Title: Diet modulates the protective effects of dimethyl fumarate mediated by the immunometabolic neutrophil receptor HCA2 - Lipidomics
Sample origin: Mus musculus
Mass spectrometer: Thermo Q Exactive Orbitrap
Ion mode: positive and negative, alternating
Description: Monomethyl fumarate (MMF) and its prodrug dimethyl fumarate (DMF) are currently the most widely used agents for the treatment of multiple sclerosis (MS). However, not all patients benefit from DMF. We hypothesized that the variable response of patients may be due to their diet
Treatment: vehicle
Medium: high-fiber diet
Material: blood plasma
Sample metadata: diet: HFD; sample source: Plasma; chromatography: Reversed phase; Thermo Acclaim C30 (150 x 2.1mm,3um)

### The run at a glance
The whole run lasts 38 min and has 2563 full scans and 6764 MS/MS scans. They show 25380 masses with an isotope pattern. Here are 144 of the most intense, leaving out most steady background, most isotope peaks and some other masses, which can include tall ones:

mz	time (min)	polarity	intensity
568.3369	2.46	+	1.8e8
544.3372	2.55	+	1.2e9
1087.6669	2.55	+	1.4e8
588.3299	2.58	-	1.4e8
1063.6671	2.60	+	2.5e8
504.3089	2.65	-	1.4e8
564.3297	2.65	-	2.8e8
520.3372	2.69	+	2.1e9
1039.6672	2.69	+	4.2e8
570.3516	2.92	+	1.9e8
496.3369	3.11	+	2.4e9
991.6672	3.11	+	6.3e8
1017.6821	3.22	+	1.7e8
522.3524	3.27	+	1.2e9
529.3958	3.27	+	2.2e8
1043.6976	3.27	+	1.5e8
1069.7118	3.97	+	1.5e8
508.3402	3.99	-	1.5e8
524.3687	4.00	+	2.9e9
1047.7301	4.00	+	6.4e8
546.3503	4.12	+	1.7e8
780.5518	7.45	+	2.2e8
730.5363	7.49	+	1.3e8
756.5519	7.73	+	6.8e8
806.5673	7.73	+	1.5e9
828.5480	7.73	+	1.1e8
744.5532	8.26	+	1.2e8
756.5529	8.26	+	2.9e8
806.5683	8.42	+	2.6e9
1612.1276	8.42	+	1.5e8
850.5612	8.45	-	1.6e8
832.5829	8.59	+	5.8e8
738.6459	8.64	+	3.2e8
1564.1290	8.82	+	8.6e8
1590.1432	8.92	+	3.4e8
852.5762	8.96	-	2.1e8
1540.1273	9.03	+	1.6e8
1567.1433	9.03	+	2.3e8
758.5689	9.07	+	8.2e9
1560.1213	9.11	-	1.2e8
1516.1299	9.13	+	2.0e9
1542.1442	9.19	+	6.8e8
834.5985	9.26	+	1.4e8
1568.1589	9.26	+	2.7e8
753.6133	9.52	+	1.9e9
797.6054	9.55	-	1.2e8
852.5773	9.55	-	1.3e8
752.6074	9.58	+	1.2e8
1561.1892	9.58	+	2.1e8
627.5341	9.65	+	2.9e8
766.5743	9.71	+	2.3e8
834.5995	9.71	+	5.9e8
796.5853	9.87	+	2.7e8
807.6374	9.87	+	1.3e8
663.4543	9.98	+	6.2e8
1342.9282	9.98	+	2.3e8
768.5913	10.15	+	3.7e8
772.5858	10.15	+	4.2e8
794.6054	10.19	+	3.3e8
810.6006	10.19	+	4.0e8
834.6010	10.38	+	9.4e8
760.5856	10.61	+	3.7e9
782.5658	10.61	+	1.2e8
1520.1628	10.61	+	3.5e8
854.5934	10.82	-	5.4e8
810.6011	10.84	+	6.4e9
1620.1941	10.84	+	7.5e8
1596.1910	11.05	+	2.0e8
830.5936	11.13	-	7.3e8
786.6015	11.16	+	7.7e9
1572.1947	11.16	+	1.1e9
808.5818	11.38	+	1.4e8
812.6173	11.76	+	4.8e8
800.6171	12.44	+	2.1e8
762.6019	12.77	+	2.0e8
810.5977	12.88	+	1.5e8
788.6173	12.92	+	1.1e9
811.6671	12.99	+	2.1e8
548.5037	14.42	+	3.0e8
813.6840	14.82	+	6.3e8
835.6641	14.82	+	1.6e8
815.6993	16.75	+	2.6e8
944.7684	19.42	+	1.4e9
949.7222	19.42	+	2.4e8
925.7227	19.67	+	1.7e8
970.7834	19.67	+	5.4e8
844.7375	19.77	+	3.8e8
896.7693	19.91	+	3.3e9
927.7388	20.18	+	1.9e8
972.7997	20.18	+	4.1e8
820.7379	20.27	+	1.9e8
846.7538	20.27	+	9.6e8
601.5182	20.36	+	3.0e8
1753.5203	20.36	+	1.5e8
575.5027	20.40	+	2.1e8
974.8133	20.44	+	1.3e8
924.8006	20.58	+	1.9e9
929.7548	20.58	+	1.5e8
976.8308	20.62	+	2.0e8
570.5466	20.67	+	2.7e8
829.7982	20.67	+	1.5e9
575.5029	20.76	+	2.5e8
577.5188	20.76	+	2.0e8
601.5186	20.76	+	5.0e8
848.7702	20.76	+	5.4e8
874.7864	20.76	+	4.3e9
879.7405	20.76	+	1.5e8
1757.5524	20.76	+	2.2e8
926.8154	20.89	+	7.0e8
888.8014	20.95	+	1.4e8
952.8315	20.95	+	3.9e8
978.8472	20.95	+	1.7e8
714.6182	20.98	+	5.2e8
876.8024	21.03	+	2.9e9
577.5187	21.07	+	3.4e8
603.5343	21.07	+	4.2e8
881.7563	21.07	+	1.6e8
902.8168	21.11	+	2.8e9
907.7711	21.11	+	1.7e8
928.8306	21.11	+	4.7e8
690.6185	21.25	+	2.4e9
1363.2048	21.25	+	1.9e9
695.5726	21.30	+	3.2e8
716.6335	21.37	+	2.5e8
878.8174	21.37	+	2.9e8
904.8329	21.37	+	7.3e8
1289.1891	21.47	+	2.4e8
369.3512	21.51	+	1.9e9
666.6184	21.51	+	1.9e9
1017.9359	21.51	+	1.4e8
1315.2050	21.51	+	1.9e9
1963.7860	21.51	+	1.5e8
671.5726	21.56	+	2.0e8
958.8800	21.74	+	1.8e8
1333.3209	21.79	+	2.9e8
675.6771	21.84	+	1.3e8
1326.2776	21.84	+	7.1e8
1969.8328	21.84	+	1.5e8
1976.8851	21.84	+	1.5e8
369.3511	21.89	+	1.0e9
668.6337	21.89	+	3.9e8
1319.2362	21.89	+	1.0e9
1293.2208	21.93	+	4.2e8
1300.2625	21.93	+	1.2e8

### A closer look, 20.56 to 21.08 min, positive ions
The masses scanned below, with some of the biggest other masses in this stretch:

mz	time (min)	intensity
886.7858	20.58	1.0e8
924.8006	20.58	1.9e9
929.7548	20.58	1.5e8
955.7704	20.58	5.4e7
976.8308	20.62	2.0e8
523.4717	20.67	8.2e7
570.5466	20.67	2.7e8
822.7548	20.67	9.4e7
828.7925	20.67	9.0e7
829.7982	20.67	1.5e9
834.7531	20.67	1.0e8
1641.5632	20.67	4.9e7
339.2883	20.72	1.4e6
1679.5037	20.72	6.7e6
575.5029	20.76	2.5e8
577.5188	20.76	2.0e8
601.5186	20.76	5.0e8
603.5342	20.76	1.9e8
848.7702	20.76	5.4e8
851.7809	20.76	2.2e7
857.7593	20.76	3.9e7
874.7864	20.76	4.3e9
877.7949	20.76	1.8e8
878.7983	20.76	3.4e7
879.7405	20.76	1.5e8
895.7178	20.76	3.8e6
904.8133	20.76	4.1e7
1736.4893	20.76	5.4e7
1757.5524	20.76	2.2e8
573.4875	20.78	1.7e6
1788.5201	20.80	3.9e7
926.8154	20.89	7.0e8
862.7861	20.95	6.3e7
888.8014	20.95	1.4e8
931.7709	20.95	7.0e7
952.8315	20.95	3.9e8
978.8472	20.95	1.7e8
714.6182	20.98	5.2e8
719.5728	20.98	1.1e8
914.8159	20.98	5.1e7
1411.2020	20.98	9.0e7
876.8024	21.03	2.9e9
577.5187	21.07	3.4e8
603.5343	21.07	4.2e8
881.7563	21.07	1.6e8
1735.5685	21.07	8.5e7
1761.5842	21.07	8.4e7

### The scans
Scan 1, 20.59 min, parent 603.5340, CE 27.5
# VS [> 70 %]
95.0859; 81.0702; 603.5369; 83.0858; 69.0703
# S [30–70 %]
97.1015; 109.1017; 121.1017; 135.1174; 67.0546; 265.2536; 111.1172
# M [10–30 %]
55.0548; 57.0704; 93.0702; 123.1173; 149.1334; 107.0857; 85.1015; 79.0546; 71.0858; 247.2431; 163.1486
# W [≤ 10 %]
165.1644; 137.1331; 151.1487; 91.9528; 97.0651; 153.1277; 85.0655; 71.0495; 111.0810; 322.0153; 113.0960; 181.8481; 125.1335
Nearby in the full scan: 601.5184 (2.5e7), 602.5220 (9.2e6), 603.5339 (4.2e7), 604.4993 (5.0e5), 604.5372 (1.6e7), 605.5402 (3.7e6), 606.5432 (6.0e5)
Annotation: Likely formula C39H72O5 ([M+H-H2O]+, ion C39H71O4+). Estimated probability 0.95. Class: Glycerolipids.
Peaks: 603.5369: C39H71O4+ (precursor); 265.2536: C18H33O+; 247.2431: C18H31+; 165.1644: C12H21+; 163.1486: C12H19+; 153.1277: C10H17O+; 151.1487: C11H19+; 149.1334: C11H17+; 137.1331: C10H17+; 135.1174: C10H15+; 123.1173: C9H15+; 121.1017: C9H13+; 111.1172: C8H15+; 111.0810: C7H11O+; 109.1017: C8H13+; 107.0857: C8H11+; 97.1015: C7H13+; 97.0651: C6H9O+; 95.0859: C7H11+; 93.0702: C7H9+; 85.1015: C6H13+; 85.0655: C5H9O+; 83.0858: C6H11+; 81.0702: C6H9+; 79.0546: C6H7+; 71.0858: C5H11+; 71.0495: C4H7O+; 69.0703: C5H9+; 67.0546: C5H7+; 57.0704: C4H9+; 55.0548: C4H7+

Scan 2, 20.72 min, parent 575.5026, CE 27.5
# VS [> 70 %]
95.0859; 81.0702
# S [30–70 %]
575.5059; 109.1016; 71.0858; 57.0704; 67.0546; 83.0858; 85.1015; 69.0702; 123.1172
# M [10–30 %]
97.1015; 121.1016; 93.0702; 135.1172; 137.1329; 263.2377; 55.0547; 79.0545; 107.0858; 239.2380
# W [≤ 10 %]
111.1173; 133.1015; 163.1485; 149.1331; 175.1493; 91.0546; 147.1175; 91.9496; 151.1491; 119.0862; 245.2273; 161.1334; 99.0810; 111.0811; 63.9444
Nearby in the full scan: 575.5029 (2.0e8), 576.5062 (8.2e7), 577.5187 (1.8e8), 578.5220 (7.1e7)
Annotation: Composition C37H67O4+; not identified further. Estimated probability 1.00. Class: Glycerolipids.
Peaks: 575.5059: C37H67O4+ (precursor); 263.2377: C18H31O+; 245.2273: C18H29+; 239.2380: C16H31O+; 175.1493: C13H19+; 163.1485: C12H19+; 161.1334: C12H17+; 151.1491: C11H19+; 149.1331: C11H17+; 147.1175: C11H15+; 137.1329: C10H17+; 135.1172: C10H15+; 133.1015: C10H13+; 123.1172: C9H15+; 121.1016: C9H13+; 119.0862: C9H11+; 111.1173: C8H15+; 111.0811: C7H11O+; 109.1016: C8H13+; 107.0858: C8H11+; 99.0810: C6H11O+; 97.1015: C7H13+; 95.0859: C7H11+; 93.0702: C7H9+; 91.0546: C7H7+; 85.1015: C6H13+; 83.0858: C6H11+; 81.0702: C6H9+; 79.0545: C6H7+; 71.0858: C5H11+; 69.0702: C5H9+; 67.0546: C5H7+; 57.0704: C4H9+; 55.0547: C4H7+

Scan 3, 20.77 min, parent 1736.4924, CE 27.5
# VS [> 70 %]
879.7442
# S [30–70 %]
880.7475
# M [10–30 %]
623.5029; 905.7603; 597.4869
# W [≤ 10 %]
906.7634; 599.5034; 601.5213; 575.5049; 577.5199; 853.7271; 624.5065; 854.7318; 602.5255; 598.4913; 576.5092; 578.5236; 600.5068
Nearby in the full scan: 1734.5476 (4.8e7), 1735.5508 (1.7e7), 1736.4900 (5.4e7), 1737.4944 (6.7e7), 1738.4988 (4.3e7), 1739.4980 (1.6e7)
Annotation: Composition C110H200NaO12+; not identified further. Another ion of the same compound would help confirm this. Some main peaks are unassigned, so the spectrum may be mixed.

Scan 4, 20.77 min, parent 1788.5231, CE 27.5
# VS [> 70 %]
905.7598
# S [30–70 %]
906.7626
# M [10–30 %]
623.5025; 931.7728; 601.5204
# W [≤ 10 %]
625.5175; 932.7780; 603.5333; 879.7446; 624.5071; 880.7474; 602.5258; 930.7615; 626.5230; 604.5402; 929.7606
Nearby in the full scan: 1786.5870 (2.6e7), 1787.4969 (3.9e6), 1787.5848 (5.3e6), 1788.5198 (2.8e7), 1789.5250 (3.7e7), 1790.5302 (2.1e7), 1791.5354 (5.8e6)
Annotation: Ion formula probably C114H204NaO12+. Another ion of the same compound would help confirm this. Some main peaks are unassigned, so the spectrum may be mixed.

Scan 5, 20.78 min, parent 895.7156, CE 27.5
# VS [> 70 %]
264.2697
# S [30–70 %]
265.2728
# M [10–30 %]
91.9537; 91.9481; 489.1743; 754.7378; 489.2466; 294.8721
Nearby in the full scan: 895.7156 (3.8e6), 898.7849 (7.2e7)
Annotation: Composition C55H100KO6+; not identified further. Another ion of the same compound would help confirm this. Some main peaks are unassigned, so the spectrum may be mixed.

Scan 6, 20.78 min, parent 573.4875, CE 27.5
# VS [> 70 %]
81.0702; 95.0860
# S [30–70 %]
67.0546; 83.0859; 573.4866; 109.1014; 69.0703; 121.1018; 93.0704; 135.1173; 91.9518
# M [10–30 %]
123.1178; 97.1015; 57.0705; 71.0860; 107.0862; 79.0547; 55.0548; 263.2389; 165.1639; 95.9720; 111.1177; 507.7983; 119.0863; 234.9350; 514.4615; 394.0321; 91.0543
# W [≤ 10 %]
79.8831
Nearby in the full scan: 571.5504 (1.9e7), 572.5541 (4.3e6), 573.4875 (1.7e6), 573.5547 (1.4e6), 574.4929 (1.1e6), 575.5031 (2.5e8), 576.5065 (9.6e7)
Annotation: Small ions: 135.1173 C10H15+, 123.1178 C9H15+, 121.1018 C9H13+, 119.0863 C9H11+, 111.1177 C8H15+, 109.1014 C8H13+, 107.0862 C8H11+, 97.1015 C7H13+, 95.0860 C7H11+, 93.0704 C7H9+, 91.0543 C7H7+, 83.0859 C6H11+, 81.0702 C6H9+, 79.0547 C6H7+, 71.0860 C5H11+, 69.0703 C5H9+, 67.0546 C5H7+, 57.0705 C4H9+, 55.0548 C4H7+. No confident formula. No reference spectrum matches.

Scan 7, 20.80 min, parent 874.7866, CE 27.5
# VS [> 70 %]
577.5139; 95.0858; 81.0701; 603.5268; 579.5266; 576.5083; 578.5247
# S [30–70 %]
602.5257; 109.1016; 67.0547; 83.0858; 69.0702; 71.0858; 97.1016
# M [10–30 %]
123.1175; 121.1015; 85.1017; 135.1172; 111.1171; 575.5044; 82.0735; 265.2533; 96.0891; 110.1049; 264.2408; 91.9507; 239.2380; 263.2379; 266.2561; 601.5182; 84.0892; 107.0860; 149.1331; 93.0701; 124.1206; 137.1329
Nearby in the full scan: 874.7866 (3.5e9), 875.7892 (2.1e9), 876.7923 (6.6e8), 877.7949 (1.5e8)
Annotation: Appears at about the same time as scan 5, and the two masses fit one molecule, C55H100O6, as [M+K]+ there and [M+NH4]+ here. The ion is then C55H104NO6+.
Peaks: 601.5182: C39H69O4+; 575.5044: C37H67O4+; 265.2533: C18H33O+; 263.2379: C18H31O+; 239.2380: C16H31O+; 149.1331: C11H17+; 137.1329: C10H17+; 135.1172: C10H15+; 123.1175: C9H15+; 121.1015: C9H13+; 111.1171: C8H15+; 109.1016: C8H13+; 107.0860: C8H11+; 97.1016: C7H13+; 95.0858: C7H11+; 93.0701: C7H9+; 85.1017: C6H13+; 83.0858: C6H11+; 81.0701: C6H9+; 71.0858: C5H11+; 69.0702: C5H9+; 67.0547: C5H7+

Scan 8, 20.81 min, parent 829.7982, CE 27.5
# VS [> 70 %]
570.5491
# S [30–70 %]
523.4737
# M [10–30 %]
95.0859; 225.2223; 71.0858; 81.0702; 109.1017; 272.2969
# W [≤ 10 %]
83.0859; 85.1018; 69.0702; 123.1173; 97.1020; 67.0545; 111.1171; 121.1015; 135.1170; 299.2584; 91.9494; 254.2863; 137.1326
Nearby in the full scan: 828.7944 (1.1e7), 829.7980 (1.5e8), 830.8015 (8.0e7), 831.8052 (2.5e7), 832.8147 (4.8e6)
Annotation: Small ions: 123.1173 C9H15+, 111.1171 C8H15+, 109.1017 C8H13+, 97.1020 C7H13+, 95.0859 C7H11+, 85.1018 C6H13+, 83.0859 C6H11+, 81.0702 C6H9+, 71.0858 C5H11+, 69.0702 C5H9+, 67.0545 C5H7+. No confident formula. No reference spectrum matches.

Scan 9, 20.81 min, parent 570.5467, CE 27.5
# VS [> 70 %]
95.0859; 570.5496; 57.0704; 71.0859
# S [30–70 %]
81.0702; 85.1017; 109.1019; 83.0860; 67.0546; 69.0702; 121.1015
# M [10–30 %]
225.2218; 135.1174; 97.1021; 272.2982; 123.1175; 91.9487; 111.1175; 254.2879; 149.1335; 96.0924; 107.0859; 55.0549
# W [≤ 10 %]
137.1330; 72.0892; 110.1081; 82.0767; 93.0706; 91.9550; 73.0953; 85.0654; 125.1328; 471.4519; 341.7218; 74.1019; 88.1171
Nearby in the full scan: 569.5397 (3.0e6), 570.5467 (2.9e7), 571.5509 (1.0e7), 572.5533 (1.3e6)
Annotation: Ranked ion formulas (unconfirmed): C35H72NO4+, score 0.82. Assuming C35H72NO4+: peaks explained: 225.2218 C15H29O+, 149.1335 C11H17+, 137.1330 C10H17+, 135.1174 C10H15+, 125.1328 C9H17+, 123.1175 C9H15+, 121.1015 C9H13+, 111.1175 C8H15+, 109.1019 C8H13+, 107.0859 C8H11+, 97.1021 C7H13+, 95.0859 C7H11+, 93.0706 C7H9+, 85.1017 C6H13+, 85.0654 C5H9O+, 83.0860 C6H11+, 81.0702 C6H9+, 71.0859 C5H11+, 69.0702 C5H9+, 67.0546 C5H7+, 57.0704 C4H9+, 55.0549 C4H7+. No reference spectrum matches.

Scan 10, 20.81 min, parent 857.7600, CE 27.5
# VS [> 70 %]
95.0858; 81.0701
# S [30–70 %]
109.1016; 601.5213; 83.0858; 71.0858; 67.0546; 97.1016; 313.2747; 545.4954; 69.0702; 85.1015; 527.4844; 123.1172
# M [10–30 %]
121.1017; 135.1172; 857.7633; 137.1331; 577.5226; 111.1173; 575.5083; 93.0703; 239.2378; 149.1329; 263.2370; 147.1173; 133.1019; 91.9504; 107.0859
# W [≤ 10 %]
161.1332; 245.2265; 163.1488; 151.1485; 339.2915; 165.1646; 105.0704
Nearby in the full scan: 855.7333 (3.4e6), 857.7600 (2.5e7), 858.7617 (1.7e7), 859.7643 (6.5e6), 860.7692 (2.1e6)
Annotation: Elutes with scan 5, and together they fit one molecule, C55H100O6, as [M+K]+ there and [M+H]+ here. That would make the ion C55H101O6+.
Peaks: 857.7633: C55H101O6+ (precursor); 601.5213: C39H69O4+; 577.5226: C37H69O4+; 575.5083: C37H67O4+; 545.4954: C36H65O3+; 527.4844: C36H63O2+; 339.2915: C21H39O3+; 313.2747: C19H37O3+; 263.2370: C18H31O+; 245.2265: C18H29+; 239.2378: C16H31O+; 165.1646: C12H21+; 163.1488: C12H19+; 161.1332: C12H17+; 151.1485: C11H19+; 149.1329: C11H17+; 147.1173: C11H15+; 137.1331: C10H17+; 135.1172: C10H15+; 133.1019: C10H13+; 123.1172: C9H15+; 121.1017: C9H13+; 111.1173: C8H15+; 109.1016: C8H13+; 107.0859: C8H11+; 105.0704: C8H9+; 97.1016: C7H13+; 95.0858: C7H11+; 93.0703: C7H9+; 85.1015: C6H13+; 83.0858: C6H11+; 81.0701: C6H9+; 71.0858: C5H11+; 69.0702: C5H9+; 67.0546: C5H7+

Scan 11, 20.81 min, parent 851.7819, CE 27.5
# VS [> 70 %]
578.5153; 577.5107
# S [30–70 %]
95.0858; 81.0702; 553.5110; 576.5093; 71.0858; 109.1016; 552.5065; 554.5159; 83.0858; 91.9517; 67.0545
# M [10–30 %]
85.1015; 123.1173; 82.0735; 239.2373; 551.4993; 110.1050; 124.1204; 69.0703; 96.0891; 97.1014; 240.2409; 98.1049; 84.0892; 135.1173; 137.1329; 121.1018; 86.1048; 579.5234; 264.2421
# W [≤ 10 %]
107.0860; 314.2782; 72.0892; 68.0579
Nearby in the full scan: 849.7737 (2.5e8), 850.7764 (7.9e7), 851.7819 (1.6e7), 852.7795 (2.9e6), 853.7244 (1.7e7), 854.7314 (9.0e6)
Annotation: Ion formula probably C52H103N2O6+. Another ion of the same compound would help confirm this. Estimated probability 0.67.
Peaks: 578.5153: C36H68NO4+; 554.5159: C34H68NO4+; 239.2373: C16H31O+; 137.1329: C10H17+; 135.1173: C10H15+; 123.1173: C9H15+; 121.1018: C9H13+; 109.1016: C8H13+; 107.0860: C8H11+; 97.1014: C7H13+; 95.0858: C7H11+; 85.1015: C6H13+; 83.0858: C6H11+; 81.0702: C6H9+; 71.0858: C5H11+; 69.0703: C5H9+; 67.0545: C5H7+

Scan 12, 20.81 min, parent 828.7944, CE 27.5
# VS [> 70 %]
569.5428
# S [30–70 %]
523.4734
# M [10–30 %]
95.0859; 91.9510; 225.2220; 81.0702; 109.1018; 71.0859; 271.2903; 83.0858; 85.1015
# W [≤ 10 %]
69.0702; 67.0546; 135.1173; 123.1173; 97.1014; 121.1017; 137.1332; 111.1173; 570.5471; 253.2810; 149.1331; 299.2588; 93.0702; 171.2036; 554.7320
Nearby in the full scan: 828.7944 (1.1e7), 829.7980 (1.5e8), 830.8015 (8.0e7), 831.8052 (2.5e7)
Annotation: Small ions: 137.1332 C10H17+, 135.1173 C10H15+, 123.1173 C9H15+, 121.1017 C9H13+, 111.1173 C8H15+, 109.1018 C8H13+, 97.1014 C7H13+, 95.0859 C7H11+, 85.1015 C6H13+, 83.0858 C6H11+, 81.0702 C6H9+, 71.0859 C5H11+, 69.0702 C5H9+, 67.0546 C5H7+. No confident formula. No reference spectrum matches.

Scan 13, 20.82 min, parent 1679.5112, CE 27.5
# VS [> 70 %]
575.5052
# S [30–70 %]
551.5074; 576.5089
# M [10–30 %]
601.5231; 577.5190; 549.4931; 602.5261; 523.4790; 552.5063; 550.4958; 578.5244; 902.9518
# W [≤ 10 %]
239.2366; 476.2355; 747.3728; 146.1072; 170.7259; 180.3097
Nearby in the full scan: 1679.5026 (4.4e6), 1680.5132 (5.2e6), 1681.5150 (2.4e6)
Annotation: Composition C106H200NO12+; not identified further. Another ion of the same compound would help confirm this. Some main peaks are unassigned, so the spectrum may be mixed.

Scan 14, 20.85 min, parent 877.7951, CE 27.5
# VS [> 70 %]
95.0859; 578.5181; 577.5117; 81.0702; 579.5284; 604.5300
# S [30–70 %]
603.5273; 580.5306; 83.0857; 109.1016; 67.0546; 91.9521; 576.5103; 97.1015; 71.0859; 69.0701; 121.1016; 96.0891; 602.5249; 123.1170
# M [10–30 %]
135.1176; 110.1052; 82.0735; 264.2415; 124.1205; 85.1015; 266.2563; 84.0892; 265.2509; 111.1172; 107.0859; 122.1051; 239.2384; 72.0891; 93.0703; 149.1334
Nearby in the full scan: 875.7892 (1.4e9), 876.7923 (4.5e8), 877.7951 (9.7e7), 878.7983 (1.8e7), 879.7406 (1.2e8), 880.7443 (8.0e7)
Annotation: Ion formula probably C54H105N2O6+. Another ion of the same compound would help confirm this. Estimated probability 0.59.
Peaks: 604.5300: C38H70NO4+; 580.5306: C36H70NO4+; 578.5181: C36H68NO4+; 239.2384: C16H31O+; 149.1334: C11H17+; 135.1176: C10H15+; 123.1170: C9H15+; 121.1016: C9H13+; 111.1172: C8H15+; 109.1016: C8H13+; 107.0859: C8H11+; 97.1015: C7H13+; 95.0859: C7H11+; 93.0703: C7H9+; 85.1015: C6H13+; 83.0857: C6H11+; 81.0702: C6H9+; 71.0859: C5H11+; 69.0701: C5H9+; 67.0546: C5H7+

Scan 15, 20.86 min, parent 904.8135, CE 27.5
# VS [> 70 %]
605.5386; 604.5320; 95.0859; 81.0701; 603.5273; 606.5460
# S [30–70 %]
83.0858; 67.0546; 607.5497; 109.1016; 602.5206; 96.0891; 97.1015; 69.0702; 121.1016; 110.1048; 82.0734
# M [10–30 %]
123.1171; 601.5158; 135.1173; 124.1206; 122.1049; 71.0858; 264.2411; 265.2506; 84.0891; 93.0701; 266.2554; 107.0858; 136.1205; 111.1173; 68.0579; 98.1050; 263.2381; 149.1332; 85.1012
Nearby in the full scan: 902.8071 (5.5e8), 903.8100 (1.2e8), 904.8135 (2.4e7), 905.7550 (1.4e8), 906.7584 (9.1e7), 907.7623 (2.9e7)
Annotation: Small ions: 149.1332 C11H17+, 135.1173 C10H15+, 123.1171 C9H15+, 121.1016 C9H13+, 111.1173 C8H15+, 109.1016 C8H13+, 107.0858 C8H11+, 97.1015 C7H13+, 95.0859 C7H11+, 93.0701 C7H9+, 85.1012 C6H13+, 83.0858 C6H11+, 81.0701 C6H9+, 71.0858 C5H11+, 69.0702 C5H9+, 67.0546 C5H7+. No confident formula. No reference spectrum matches.

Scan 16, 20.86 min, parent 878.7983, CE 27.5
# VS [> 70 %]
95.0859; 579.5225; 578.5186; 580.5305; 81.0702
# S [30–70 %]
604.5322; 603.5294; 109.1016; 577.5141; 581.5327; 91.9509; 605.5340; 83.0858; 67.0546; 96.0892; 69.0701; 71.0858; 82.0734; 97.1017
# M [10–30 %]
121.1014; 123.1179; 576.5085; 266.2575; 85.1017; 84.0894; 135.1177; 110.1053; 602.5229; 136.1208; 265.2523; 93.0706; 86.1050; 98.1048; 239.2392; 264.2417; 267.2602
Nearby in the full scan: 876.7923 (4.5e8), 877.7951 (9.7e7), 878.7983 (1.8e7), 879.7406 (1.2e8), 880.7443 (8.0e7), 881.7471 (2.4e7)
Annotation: Small ions: 135.1177 C10H15+, 123.1179 C9H15+, 121.1014 C9H13+, 109.1016 C8H13+, 97.1017 C7H13+, 95.0859 C7H11+, 93.0706 C7H9+, 85.1017 C6H13+, 83.0858 C6H11+, 81.0702 C6H9+, 71.0858 C5H11+, 69.0701 C5H9+, 67.0546 C5H7+. No confident formula. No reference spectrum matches.

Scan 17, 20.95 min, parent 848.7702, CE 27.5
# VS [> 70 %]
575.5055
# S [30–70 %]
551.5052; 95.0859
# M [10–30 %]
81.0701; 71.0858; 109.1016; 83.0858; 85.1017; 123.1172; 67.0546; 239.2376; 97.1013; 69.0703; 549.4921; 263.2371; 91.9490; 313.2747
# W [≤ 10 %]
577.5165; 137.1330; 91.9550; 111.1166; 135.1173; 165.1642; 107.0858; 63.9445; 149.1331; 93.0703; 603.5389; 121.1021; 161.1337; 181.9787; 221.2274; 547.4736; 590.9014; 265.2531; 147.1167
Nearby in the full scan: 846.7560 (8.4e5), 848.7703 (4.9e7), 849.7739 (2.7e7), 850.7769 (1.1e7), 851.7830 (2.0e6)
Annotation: [M+NH4]+ of TG 50:2, C53H98O6 (rule-based lipid annotation). Only the total of carbons and double bonds is known.
Peaks: 603.5389: C39H71O4+; 577.5165: C37H69O4+; 575.5055: C37H67O4+; 551.5052: C35H67O4+; 549.4921: C35H65O4+; 313.2747: C19H37O3+; 263.2371: C18H31O+; 239.2376: C16H31O+; 165.1642: C12H21+; 149.1331: C11H17+; 137.1330: C10H17+; 135.1173: C10H15+; 123.1172: C9H15+; 121.1021: C9H13+; 111.1166: C8H15+; 109.1016: C8H13+; 107.0858: C8H11+; 97.1013: C7H13+; 95.0859: C7H11+; 93.0703: C7H9+; 85.1017: C6H13+; 83.0858: C6H11+; 81.0701: C6H9+; 71.0858: C5H11+; 69.0703: C5H9+; 67.0546: C5H7+

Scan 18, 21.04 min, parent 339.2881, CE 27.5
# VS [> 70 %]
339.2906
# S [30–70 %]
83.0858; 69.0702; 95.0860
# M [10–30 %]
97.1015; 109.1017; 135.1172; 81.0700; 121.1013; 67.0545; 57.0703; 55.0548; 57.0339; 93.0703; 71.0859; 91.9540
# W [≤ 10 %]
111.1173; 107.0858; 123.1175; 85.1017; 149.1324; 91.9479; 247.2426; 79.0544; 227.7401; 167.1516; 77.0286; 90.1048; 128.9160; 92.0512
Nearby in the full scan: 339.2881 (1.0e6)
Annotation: Composition C21H39O3+; not identified further. Estimated probability 1.00. Class: Glycerolipids.
Peaks: 339.2906: C21H39O3+ (precursor); 247.2426: C18H31+ (loss of C3H8O3); 149.1324: C11H17+; 135.1172: C10H15+; 123.1175: C9H15+; 121.1013: C9H13+; 111.1173: C8H15+; 109.1017: C8H13+; 107.0858: C8H11+; 97.1015: C7H13+; 95.0860: C7H11+; 93.0703: C7H9+; 85.1017: C6H13+; 83.0858: C6H11+; 81.0700: C6H9+; 79.0544: C6H7+; 71.0859: C5H11+; 69.0702: C5H9+; 67.0545: C5H7+; 57.0703: C4H9+; 57.0339: C3H5O+; 55.0548: C4H7+

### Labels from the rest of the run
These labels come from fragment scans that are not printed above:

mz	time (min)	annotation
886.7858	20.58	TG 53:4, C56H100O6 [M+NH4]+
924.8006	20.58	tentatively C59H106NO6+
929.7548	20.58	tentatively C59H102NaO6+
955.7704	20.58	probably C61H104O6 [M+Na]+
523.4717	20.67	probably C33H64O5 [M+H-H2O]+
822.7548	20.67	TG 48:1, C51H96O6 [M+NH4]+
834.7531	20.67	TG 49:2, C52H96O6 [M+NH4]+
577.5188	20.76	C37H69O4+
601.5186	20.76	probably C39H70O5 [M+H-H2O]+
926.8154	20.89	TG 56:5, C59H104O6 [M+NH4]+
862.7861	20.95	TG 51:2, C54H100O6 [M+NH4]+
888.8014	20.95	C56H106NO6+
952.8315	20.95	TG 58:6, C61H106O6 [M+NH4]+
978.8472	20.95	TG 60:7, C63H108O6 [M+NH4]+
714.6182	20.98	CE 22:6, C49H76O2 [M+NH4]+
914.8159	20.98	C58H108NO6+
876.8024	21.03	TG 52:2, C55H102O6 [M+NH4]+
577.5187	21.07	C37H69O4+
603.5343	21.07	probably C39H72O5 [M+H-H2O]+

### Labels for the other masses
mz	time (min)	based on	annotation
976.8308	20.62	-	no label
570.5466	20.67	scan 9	no label
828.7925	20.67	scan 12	no label
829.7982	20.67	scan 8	no label
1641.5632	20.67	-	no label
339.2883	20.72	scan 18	C21H39O3+
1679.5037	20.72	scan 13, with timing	probably [2M+NH4]+ of the molecule that gives 848.7702 (TG 50:2)
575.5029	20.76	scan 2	C37H67O4+
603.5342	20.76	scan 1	probably C39H72O5 [M+H-H2O]+
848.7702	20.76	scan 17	TG 50:2, C53H98O6 [M+NH4]+
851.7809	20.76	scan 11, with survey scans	probably an isotope peak of 848.7702, and not the ion that its scan alone suggests
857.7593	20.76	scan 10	probably C55H100O6 [M+H]+
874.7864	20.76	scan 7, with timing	probably [M+NH4]+ of the molecule that gives 857.7593 (C55H100O6)
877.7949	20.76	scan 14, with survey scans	probably an isotope peak of 874.7864, and not the ion that its scan alone suggests
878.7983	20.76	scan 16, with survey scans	probably an isotope peak of 874.7864
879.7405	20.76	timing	probably [M+Na]+ of the molecule that gives 857.7593 (C55H100O6)
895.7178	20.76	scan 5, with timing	probably [M+K]+ of the molecule that gives 857.7593 (C55H100O6)
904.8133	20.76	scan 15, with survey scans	probably an isotope peak of 900.8010
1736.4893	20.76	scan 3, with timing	probably [2M+Na]+ of the molecule that gives 857.7593 (C55H100O6)
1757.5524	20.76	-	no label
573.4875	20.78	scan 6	no label
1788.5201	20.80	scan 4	tentatively C114H204NaO12+ (the spectrum may be mixed)
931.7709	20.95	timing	probably [M+Na]+ of the molecule that gives 926.8154 (TG 56:5)
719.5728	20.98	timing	probably [M+Na]+ of the molecule that gives 714.6182 (CE 22:6)
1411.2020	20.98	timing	probably [2M+NH4]+ of the molecule that gives 714.6182 (CE 22:6)
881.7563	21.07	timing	probably [M+Na]+ of the molecule that gives 876.8024 (TG 52:2)
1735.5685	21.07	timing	probably [2M+NH4]+ of the molecule that gives 876.8024 (TG 52:2)
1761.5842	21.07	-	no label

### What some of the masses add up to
- At 20.76 min, 2 masses probably come from one molecule, TG 50:2 (C53H98O6): 848.7702 [M+NH4]+ and 1679.5037 [2M+NH4]+.
- At 20.76 min, 5 masses probably come from one molecule, C55H100O6: 857.7593 [M+H]+, 879.7405 [M+Na]+, 874.7864 [M+NH4]+, 895.7178 [M+K]+ and 1736.4893 [2M+Na]+.
- At 20.89 min, 2 masses probably come from one molecule, TG 56:5 (C59H104O6): 926.8154 [M+NH4]+ and 931.7709 [M+Na]+.
- At 20.98 min, 3 masses probably come from one molecule, CE 22:6 (C49H76O2): 714.6182 [M+NH4]+, 719.5728 [M+Na]+ and 1411.2020 [2M+NH4]+.
- At 21.03 min, 3 masses probably come from one molecule, TG 52:2 (C55H102O6): 876.8024 [M+NH4]+, 881.7563 [M+Na]+ and 1735.5685 [2M+NH4]+.